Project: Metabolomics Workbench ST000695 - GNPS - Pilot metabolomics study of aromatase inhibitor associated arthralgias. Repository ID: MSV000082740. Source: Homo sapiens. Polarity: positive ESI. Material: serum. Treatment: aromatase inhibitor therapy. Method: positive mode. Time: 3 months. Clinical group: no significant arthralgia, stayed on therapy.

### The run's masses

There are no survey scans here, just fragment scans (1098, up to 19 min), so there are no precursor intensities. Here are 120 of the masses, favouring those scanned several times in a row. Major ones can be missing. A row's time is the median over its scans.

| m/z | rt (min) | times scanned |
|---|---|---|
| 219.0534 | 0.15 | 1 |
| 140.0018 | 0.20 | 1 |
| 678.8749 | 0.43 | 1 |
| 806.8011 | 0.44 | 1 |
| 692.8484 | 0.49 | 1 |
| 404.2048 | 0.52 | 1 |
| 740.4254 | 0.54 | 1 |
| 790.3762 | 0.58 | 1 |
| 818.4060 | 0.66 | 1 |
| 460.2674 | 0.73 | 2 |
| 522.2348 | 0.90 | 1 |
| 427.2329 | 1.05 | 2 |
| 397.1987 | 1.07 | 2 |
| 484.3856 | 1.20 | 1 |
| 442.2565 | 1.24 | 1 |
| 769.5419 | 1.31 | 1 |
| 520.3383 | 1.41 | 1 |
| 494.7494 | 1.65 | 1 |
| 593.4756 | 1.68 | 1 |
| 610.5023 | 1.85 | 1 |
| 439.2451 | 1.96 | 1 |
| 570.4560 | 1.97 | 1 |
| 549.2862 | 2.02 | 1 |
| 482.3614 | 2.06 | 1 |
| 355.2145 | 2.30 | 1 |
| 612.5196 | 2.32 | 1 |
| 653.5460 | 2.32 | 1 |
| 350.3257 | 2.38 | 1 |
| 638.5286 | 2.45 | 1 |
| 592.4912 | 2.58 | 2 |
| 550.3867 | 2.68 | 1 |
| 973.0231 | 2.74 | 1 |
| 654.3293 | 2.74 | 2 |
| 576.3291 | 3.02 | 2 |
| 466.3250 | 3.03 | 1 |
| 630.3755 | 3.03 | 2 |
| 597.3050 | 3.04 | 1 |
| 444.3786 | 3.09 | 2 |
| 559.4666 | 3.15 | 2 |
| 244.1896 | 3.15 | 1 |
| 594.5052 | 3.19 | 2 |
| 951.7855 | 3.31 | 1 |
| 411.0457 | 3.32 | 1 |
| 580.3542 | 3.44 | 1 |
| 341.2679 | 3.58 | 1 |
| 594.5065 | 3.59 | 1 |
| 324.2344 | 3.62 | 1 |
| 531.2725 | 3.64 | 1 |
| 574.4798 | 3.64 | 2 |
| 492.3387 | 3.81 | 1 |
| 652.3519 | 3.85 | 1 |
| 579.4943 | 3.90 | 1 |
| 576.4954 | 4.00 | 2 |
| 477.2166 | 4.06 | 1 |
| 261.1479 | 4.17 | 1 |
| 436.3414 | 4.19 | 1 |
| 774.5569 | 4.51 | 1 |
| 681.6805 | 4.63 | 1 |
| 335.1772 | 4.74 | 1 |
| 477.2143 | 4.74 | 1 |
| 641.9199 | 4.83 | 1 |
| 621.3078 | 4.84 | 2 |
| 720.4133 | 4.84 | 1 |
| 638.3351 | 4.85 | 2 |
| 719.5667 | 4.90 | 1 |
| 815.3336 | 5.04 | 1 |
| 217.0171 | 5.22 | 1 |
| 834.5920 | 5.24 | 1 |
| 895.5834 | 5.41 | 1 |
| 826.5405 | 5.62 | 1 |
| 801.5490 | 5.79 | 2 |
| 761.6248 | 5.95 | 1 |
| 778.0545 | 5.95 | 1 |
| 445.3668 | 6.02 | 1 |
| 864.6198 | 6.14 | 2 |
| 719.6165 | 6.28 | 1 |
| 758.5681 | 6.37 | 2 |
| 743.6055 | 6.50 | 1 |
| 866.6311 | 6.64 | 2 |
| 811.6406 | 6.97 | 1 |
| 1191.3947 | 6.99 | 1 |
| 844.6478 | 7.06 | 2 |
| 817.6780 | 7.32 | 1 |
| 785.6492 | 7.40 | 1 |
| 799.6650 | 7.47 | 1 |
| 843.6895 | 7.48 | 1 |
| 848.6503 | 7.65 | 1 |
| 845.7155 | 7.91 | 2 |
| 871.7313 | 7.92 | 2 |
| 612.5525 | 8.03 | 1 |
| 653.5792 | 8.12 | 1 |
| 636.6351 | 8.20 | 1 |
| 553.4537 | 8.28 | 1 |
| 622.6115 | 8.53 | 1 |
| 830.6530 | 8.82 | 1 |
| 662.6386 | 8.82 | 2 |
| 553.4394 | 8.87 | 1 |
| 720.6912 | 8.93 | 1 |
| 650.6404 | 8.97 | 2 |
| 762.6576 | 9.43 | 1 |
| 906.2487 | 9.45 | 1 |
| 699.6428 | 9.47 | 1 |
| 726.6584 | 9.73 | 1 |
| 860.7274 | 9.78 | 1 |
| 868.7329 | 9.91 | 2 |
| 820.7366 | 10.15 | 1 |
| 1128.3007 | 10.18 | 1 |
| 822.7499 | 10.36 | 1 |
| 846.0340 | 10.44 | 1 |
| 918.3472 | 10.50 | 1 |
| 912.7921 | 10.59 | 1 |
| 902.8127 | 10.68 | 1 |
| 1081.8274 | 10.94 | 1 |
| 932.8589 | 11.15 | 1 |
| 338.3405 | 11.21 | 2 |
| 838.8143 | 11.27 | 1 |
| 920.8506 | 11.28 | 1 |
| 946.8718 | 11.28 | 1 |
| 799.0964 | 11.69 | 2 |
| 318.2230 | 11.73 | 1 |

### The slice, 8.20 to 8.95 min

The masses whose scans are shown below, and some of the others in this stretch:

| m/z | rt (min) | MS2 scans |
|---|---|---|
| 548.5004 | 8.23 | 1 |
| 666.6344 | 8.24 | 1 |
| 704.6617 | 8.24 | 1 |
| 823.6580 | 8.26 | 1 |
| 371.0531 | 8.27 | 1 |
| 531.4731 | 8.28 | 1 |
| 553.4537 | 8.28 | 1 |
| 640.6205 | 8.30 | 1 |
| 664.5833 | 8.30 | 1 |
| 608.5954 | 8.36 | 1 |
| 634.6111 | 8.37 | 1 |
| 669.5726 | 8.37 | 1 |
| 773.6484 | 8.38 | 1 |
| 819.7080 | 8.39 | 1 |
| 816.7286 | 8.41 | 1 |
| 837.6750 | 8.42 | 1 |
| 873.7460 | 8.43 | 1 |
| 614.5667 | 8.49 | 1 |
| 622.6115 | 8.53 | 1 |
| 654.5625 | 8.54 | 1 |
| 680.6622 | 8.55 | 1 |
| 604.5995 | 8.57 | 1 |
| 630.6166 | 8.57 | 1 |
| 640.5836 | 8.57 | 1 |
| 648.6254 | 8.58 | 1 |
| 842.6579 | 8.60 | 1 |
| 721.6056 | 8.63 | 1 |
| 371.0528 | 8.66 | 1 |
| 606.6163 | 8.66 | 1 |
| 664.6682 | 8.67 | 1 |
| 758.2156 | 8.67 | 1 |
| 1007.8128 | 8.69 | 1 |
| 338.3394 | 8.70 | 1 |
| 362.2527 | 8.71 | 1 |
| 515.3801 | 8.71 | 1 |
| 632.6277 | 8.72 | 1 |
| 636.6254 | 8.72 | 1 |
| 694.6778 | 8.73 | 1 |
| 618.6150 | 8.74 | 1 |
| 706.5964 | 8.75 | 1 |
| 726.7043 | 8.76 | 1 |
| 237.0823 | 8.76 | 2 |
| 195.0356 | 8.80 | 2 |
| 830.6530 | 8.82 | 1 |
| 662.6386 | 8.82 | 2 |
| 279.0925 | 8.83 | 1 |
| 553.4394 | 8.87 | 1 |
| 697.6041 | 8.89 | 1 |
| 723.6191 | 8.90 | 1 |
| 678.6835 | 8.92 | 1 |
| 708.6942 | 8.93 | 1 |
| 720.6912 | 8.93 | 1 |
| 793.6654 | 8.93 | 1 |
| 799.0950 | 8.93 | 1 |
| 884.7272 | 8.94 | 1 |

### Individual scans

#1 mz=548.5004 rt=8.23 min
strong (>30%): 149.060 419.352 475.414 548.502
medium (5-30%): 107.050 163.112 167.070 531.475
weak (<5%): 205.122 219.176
Likely Irganox 1076, CCCCCCCCCCCCCCCCCCOC(=O)CCc1cc(C(C)(C)C)c(O)c(C(C)(C)C)c1 or a close isomer (C35H62O3, [M+NH4]+). (p = 0.77). Class: Fatty Acyls.
Peak formulas, by exact mass: 548.502 C35H66NO3+ precursor; 531.475 C35H63O3+ (NH3 lost); 475.414 C31H55O3+ (C4H11N lost); 419.352 C27H47O3+; 219.176 C15H23O+; 205.122 C13H17O2+; 167.070 C9H11O3+; 163.112 C11H15O+; 149.060 C9H9O2+; 107.050 C7H7O+

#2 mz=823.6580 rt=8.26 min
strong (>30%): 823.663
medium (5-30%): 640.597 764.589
Ion formula probably C46H93N2NaO6P+. A better scan would help confirm this.

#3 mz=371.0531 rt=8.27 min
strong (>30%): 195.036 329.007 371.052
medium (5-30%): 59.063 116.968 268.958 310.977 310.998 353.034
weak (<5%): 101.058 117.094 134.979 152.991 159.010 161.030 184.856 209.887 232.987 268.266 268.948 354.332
Reads as metal adduct ion. A better scan would help confirm this. (p = 0.74)

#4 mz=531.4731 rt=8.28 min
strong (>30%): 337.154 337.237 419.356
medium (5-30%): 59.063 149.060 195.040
Comes out with scan 1, and the two masses fit one molecule, C35H62O3, as [M+NH4]+ there and [M+H]+ here. The ion is then C35H63O3+.

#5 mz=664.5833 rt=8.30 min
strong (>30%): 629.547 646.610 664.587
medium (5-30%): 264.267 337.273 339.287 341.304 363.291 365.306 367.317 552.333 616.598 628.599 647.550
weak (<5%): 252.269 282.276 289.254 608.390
Ion formula C41H78NO5+; adduct and structure open. A better scan would help confirm this.

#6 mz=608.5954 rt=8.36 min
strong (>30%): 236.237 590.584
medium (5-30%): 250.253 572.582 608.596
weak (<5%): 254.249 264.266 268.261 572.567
Ion formula probably C39H78NO3+. This spectrum alone may not be enough to confirm it.

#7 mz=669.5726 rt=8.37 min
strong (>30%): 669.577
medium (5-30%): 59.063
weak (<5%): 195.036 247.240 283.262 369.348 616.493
Ion formula probably C39H77N2O6+. Another ion of the same compound would help confirm this.

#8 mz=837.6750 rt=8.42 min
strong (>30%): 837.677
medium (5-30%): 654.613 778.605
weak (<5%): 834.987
Ion formula C47H95N2NaO6P+; adduct and structure open. A better scan would help confirm this.

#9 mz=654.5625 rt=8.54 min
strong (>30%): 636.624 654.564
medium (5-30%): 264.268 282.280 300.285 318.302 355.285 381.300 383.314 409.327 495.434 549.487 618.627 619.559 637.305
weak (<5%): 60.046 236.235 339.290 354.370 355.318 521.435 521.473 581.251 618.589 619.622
Ion formula probably C39H76NO6+. A better scan would help confirm this.

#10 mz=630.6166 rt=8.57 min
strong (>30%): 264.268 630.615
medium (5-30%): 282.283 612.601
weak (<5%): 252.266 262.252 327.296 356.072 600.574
Precursor ion composition C42H80NO2+; no structure assigned.
Peak formulas, by exact mass: 630.615 C42H80NO2+ precursor; 264.268 C18H34N+

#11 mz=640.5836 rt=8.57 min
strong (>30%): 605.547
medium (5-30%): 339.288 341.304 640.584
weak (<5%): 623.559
Ion formula C39H78NO5+; adduct and structure open.

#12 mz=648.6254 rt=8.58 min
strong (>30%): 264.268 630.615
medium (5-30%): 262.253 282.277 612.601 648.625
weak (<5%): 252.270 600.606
Lipid: Cer 18:1;O2/24:1 (C42H81NO3, [M+H]+).
Peak formulas, by exact mass: 648.625 C42H82NO3+ precursor; 264.268 C18H34N+; 262.253 C18H32N+

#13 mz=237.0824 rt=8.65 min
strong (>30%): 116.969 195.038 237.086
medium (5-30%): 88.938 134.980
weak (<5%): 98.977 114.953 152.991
Reads as inorganic or metal-containing ion. (p = 0.93)

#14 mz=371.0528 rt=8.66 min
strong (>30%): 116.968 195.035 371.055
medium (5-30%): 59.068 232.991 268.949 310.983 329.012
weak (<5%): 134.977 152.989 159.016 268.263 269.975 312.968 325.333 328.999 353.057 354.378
Reads as metal adduct ion. A better scan would help confirm this. (p = 0.74)

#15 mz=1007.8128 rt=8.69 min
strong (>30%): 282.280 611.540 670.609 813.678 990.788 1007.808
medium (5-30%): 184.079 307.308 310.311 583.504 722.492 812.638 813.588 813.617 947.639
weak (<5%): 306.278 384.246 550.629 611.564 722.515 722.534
Ion formula probably C59H112N2O8P+. (p = 0.65).
Peak formulas, by exact mass: 1007.808 C59H112N2O8P+ precursor; 990.788 C59H109NO8P+ (NH3 lost); 813.617 C45H86N2O8P+; 812.638 C46H89N2O7P+•; 722.492 C41H71O8P+•; 310.311 C20H40NO+; 282.280 C18H36NO+
Candidates for C59H108NO8P [M+NH4]+, with the chance of each: CCCCCC=CCC=CCC=CCC=CCCCC(=O)OC(COC=CCCCCCCCCCCCCCCCC)COP(=O)(O)OCCNC(=O)CCCCCCCCCCCCCCC 0.27; CCC=CCC=CCC=CCC=CCC=CCCCCCCCCCCCCCCCCCCCCCC(=O)OCC(O)COP(=O)(O)OCCNC(=O)CCCCCCCCCCCCCCC 0.07; something else 0.66

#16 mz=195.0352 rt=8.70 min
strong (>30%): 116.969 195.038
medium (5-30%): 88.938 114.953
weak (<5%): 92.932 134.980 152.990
Reads as inorganic or metal-containing ion. (p = 0.80)

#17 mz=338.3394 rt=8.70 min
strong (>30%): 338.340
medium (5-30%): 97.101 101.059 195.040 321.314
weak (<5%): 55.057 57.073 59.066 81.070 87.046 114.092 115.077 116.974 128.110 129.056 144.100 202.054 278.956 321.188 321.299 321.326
Ion formula C22H44NO+; adduct and structure open. A better scan would help confirm this.

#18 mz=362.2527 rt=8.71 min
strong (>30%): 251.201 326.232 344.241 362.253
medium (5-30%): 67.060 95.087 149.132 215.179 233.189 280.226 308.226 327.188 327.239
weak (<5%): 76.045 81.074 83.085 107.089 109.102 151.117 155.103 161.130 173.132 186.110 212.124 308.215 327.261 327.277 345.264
Small ions: 149.132 C11H17+, 95.087 C7H11+. No confident formula. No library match.

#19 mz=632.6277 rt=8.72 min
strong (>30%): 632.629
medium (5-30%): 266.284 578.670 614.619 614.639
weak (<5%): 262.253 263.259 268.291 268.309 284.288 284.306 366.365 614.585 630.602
Reads as inorganic or metal-containing ion. (p = 0.80)

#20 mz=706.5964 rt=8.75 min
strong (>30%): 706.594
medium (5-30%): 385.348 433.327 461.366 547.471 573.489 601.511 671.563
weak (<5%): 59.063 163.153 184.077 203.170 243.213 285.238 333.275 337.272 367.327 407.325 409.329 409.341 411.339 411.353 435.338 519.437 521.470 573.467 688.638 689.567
The ion is best explained as C43H80NO6+.
Peak formulas, by exact mass: 706.594 C43H80NO6+ precursor; 671.563 C43H75O5+ (H2O + NH3 lost); 601.511 C38H67NO4+•; 573.489 C37H65O4+; 547.471 C35H63O4+; 461.366 C29H49O4+; 435.338 C26H45NO4+•; 385.348 C27H45O+

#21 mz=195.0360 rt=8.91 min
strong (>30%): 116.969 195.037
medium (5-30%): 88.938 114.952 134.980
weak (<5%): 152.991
Reads as inorganic or metal-containing ion. (p = 0.80)

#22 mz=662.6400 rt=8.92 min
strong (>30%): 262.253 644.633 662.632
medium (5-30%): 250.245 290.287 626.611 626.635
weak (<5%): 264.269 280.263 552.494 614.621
Precursor loses H2O to 644.633. Candidate ion formulas, none certain: C43H84NO3+ 0.97. Top candidate: [M+H]+ of C43H83NO3. If C43H84NO3+: fragment formulas: 644.633 C43H82NO2+, 614.621 C42H80NO+, 262.253 C18H32N+. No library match.

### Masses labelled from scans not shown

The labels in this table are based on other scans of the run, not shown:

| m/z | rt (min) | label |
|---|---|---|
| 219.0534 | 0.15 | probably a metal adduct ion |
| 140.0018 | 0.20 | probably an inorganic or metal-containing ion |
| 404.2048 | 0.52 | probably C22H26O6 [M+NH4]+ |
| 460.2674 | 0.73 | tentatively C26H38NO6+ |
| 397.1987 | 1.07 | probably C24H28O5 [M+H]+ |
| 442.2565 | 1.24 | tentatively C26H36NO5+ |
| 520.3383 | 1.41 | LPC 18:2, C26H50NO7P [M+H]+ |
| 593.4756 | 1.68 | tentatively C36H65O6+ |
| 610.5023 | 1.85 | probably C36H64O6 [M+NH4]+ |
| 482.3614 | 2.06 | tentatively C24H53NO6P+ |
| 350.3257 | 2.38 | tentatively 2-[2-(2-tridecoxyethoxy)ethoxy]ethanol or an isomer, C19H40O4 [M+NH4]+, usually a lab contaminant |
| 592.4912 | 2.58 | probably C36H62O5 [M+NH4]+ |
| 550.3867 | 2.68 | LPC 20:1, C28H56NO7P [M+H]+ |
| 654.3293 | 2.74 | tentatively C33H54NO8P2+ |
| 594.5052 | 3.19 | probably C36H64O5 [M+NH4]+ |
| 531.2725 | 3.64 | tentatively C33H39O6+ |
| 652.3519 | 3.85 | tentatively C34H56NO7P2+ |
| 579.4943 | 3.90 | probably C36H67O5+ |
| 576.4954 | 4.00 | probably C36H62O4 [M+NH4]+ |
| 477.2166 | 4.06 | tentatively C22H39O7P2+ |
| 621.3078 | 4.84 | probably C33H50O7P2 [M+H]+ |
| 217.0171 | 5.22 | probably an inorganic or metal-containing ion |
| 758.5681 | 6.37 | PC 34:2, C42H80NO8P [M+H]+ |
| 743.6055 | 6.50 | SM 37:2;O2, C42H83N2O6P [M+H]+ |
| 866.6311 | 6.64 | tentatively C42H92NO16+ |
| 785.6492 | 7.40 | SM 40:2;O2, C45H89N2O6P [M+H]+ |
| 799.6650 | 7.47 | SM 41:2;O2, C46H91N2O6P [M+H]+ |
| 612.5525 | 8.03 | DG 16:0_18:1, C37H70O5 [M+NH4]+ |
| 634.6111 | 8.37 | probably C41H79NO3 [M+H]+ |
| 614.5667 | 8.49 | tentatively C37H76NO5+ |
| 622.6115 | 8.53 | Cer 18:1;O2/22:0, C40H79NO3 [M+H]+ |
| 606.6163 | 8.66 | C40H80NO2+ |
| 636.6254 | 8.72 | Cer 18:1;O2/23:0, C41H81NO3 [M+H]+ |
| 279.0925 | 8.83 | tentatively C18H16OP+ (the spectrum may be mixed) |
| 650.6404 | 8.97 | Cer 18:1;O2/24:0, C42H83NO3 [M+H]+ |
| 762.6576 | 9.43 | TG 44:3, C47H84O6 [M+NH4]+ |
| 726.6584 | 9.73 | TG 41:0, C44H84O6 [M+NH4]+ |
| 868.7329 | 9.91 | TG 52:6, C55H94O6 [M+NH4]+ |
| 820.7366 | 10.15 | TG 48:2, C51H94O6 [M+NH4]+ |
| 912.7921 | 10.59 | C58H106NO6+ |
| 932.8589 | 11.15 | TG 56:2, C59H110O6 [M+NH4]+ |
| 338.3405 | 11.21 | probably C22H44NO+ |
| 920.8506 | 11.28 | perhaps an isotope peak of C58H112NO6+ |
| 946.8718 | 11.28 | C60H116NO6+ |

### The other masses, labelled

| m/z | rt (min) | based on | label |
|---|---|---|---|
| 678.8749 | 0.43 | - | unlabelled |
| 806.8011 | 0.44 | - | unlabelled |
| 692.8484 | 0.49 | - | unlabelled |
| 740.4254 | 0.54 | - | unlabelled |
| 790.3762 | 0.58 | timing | probably [2M+NH4]+ of the molecule that gives 404.2048 (C22H26O6) |
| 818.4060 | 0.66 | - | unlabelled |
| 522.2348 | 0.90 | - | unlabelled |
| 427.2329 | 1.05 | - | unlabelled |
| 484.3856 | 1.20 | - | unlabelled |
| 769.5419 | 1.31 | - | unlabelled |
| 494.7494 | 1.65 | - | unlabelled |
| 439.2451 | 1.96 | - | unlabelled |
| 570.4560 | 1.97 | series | probably a PEG-type polymer or detergent, one of a series with steps of C2H4O |
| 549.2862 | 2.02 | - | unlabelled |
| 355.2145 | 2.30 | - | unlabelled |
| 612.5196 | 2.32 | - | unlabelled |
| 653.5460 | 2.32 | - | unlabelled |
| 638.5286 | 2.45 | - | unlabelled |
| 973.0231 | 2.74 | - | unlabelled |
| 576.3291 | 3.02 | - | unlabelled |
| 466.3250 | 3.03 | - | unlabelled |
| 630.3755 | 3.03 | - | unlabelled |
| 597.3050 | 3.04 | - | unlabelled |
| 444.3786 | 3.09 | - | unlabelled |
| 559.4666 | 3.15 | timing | probably [M+H-H2O]+ of the molecule that gives 594.5052 (C36H64O5) |
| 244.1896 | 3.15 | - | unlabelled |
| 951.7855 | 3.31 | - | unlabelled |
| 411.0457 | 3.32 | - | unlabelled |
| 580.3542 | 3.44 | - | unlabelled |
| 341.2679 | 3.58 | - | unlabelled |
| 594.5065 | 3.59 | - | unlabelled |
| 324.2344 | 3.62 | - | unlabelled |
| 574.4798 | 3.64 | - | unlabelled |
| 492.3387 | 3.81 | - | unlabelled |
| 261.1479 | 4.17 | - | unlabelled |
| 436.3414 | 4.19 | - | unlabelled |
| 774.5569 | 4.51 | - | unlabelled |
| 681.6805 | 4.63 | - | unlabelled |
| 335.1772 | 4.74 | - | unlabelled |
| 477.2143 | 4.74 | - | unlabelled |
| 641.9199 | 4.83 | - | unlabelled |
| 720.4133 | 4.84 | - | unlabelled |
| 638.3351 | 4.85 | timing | probably [M+NH4]+ of the molecule that gives 621.3078 (C33H50O7P2) |
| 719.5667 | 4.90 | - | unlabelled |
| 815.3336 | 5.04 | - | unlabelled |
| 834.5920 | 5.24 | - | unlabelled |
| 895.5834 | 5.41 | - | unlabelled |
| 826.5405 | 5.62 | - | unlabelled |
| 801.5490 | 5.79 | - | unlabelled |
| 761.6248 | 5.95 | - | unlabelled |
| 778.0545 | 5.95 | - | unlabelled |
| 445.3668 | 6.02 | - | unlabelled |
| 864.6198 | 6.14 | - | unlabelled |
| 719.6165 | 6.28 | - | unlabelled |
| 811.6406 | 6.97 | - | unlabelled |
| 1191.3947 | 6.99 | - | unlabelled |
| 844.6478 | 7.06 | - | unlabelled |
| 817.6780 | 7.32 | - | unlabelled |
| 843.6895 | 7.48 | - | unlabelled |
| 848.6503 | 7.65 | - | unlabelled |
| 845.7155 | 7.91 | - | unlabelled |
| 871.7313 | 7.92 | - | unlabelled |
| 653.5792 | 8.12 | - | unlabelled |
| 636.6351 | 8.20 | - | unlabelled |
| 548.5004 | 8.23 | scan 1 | likely Irganox 1076 or an isomer, C35H62O3 [M+NH4]+, usually a lab contaminant |
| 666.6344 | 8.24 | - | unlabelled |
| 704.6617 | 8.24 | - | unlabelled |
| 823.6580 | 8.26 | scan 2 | tentatively C46H93N2NaO6P+ |
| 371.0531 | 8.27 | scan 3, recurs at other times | probably a metal adduct ion (perhaps background, or a peak's tail) |
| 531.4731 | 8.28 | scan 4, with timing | probably [M+H]+ of the molecule that gives 548.5004 (likely Irganox 1076 or an isomer), usually a lab contaminant |
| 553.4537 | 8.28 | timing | probably [M+Na]+ of the molecule that gives 548.5004 (likely Irganox 1076 or an isomer), usually a lab contaminant |
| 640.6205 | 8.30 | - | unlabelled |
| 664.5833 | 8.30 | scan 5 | probably C41H78NO5+ |
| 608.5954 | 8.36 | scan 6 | tentatively C39H78NO3+ |
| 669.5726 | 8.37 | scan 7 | tentatively C39H77N2O6+ |
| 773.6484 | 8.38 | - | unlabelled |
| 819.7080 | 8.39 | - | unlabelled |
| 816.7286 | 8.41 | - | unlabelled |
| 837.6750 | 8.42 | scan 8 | probably C47H95N2NaO6P+ |
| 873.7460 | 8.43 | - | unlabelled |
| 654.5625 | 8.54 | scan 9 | tentatively C39H76NO6+ |
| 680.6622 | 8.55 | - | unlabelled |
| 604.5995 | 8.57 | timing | probably [M+H-H2O]+ of the molecule that gives 622.6115 (Cer 18:1;O2/22:0) |
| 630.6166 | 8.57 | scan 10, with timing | probably [M+H-H2O]+ of the molecule that gives 648.6254 (Cer 18:1;O2/24:1) |
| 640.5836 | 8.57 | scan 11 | probably C39H78NO5+ |
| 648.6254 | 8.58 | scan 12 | Cer 18:1;O2/24:1, C42H81NO3 [M+H]+ |
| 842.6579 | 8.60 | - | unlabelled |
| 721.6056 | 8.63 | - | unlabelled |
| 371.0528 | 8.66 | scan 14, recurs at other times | probably a metal adduct ion (perhaps background, or a peak's tail) |
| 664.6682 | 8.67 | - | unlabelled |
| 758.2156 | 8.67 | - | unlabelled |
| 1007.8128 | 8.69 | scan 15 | tentatively C59H112N2O8P+ |
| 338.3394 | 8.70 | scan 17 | probably C22H44NO+ |
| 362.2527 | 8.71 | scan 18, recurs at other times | unlabelled (perhaps background, or a peak's tail) |
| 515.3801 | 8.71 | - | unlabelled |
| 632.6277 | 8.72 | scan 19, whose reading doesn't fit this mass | unlabelled |
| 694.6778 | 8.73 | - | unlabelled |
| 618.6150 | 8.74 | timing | probably [M+H-H2O]+ of the molecule that gives 636.6254 (Cer 18:1;O2/23:0) |
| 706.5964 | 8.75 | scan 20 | C43H80NO6+ |
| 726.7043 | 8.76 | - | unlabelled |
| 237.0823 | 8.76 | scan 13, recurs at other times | probably an inorganic or metal-containing ion (perhaps background, or a peak's tail) |
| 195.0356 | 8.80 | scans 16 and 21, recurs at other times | probably an inorganic or metal-containing ion (perhaps background, or a peak's tail) |
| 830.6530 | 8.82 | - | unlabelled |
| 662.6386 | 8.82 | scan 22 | unlabelled |
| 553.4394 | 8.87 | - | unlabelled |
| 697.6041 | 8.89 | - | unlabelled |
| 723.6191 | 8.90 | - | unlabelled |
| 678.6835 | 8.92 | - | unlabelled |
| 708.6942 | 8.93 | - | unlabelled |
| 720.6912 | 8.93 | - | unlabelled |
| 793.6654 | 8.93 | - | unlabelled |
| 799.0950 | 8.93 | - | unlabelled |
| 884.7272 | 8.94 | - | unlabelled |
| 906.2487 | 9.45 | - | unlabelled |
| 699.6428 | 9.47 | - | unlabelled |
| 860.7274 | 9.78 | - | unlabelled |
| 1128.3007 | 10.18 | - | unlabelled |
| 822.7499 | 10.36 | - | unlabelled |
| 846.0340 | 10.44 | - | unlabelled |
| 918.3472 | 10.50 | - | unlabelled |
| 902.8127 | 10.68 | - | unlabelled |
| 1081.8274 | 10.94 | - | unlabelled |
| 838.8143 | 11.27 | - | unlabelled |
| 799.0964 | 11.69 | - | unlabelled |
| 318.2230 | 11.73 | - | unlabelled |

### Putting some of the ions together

- At 0.52 min, 2 masses probably come from one molecule, C22H26O6: 404.2048 [M+NH4]+ and 790.3762 [2M+NH4]+.
- At 3.19 min, 2 masses probably come from one molecule, C36H64O5: 594.5052 [M+NH4]+ and 559.4666 [M+H-H2O]+.
- At 4.84 min, 2 masses probably come from one molecule, C33H50O7P2: 621.3078 [M+H]+ and 638.3351 [M+NH4]+.
- At 8.23 min, 3 masses probably come from one molecule, likely Irganox 1076 or an isomer (C35H62O3), usually a lab contaminant: 548.5004 [M+NH4]+, 531.4731 [M+H]+ and 553.4537 [M+Na]+.
- At 8.53 min, 2 masses probably come from one molecule, Cer 18:1;O2/22:0 (C40H79NO3): 622.6115 [M+H]+ and 604.5995 [M+H-H2O]+.
- At 8.58 min, 2 masses probably come from one molecule, Cer 18:1;O2/24:1 (C42H81NO3): 648.6254 [M+H]+ and 630.6166 [M+H-H2O]+.
- At 8.72 min, 2 masses probably come from one molecule, Cer 18:1;O2/23:0 (C41H81NO3): 636.6254 [M+H]+ and 618.6150 [M+H-H2O]+.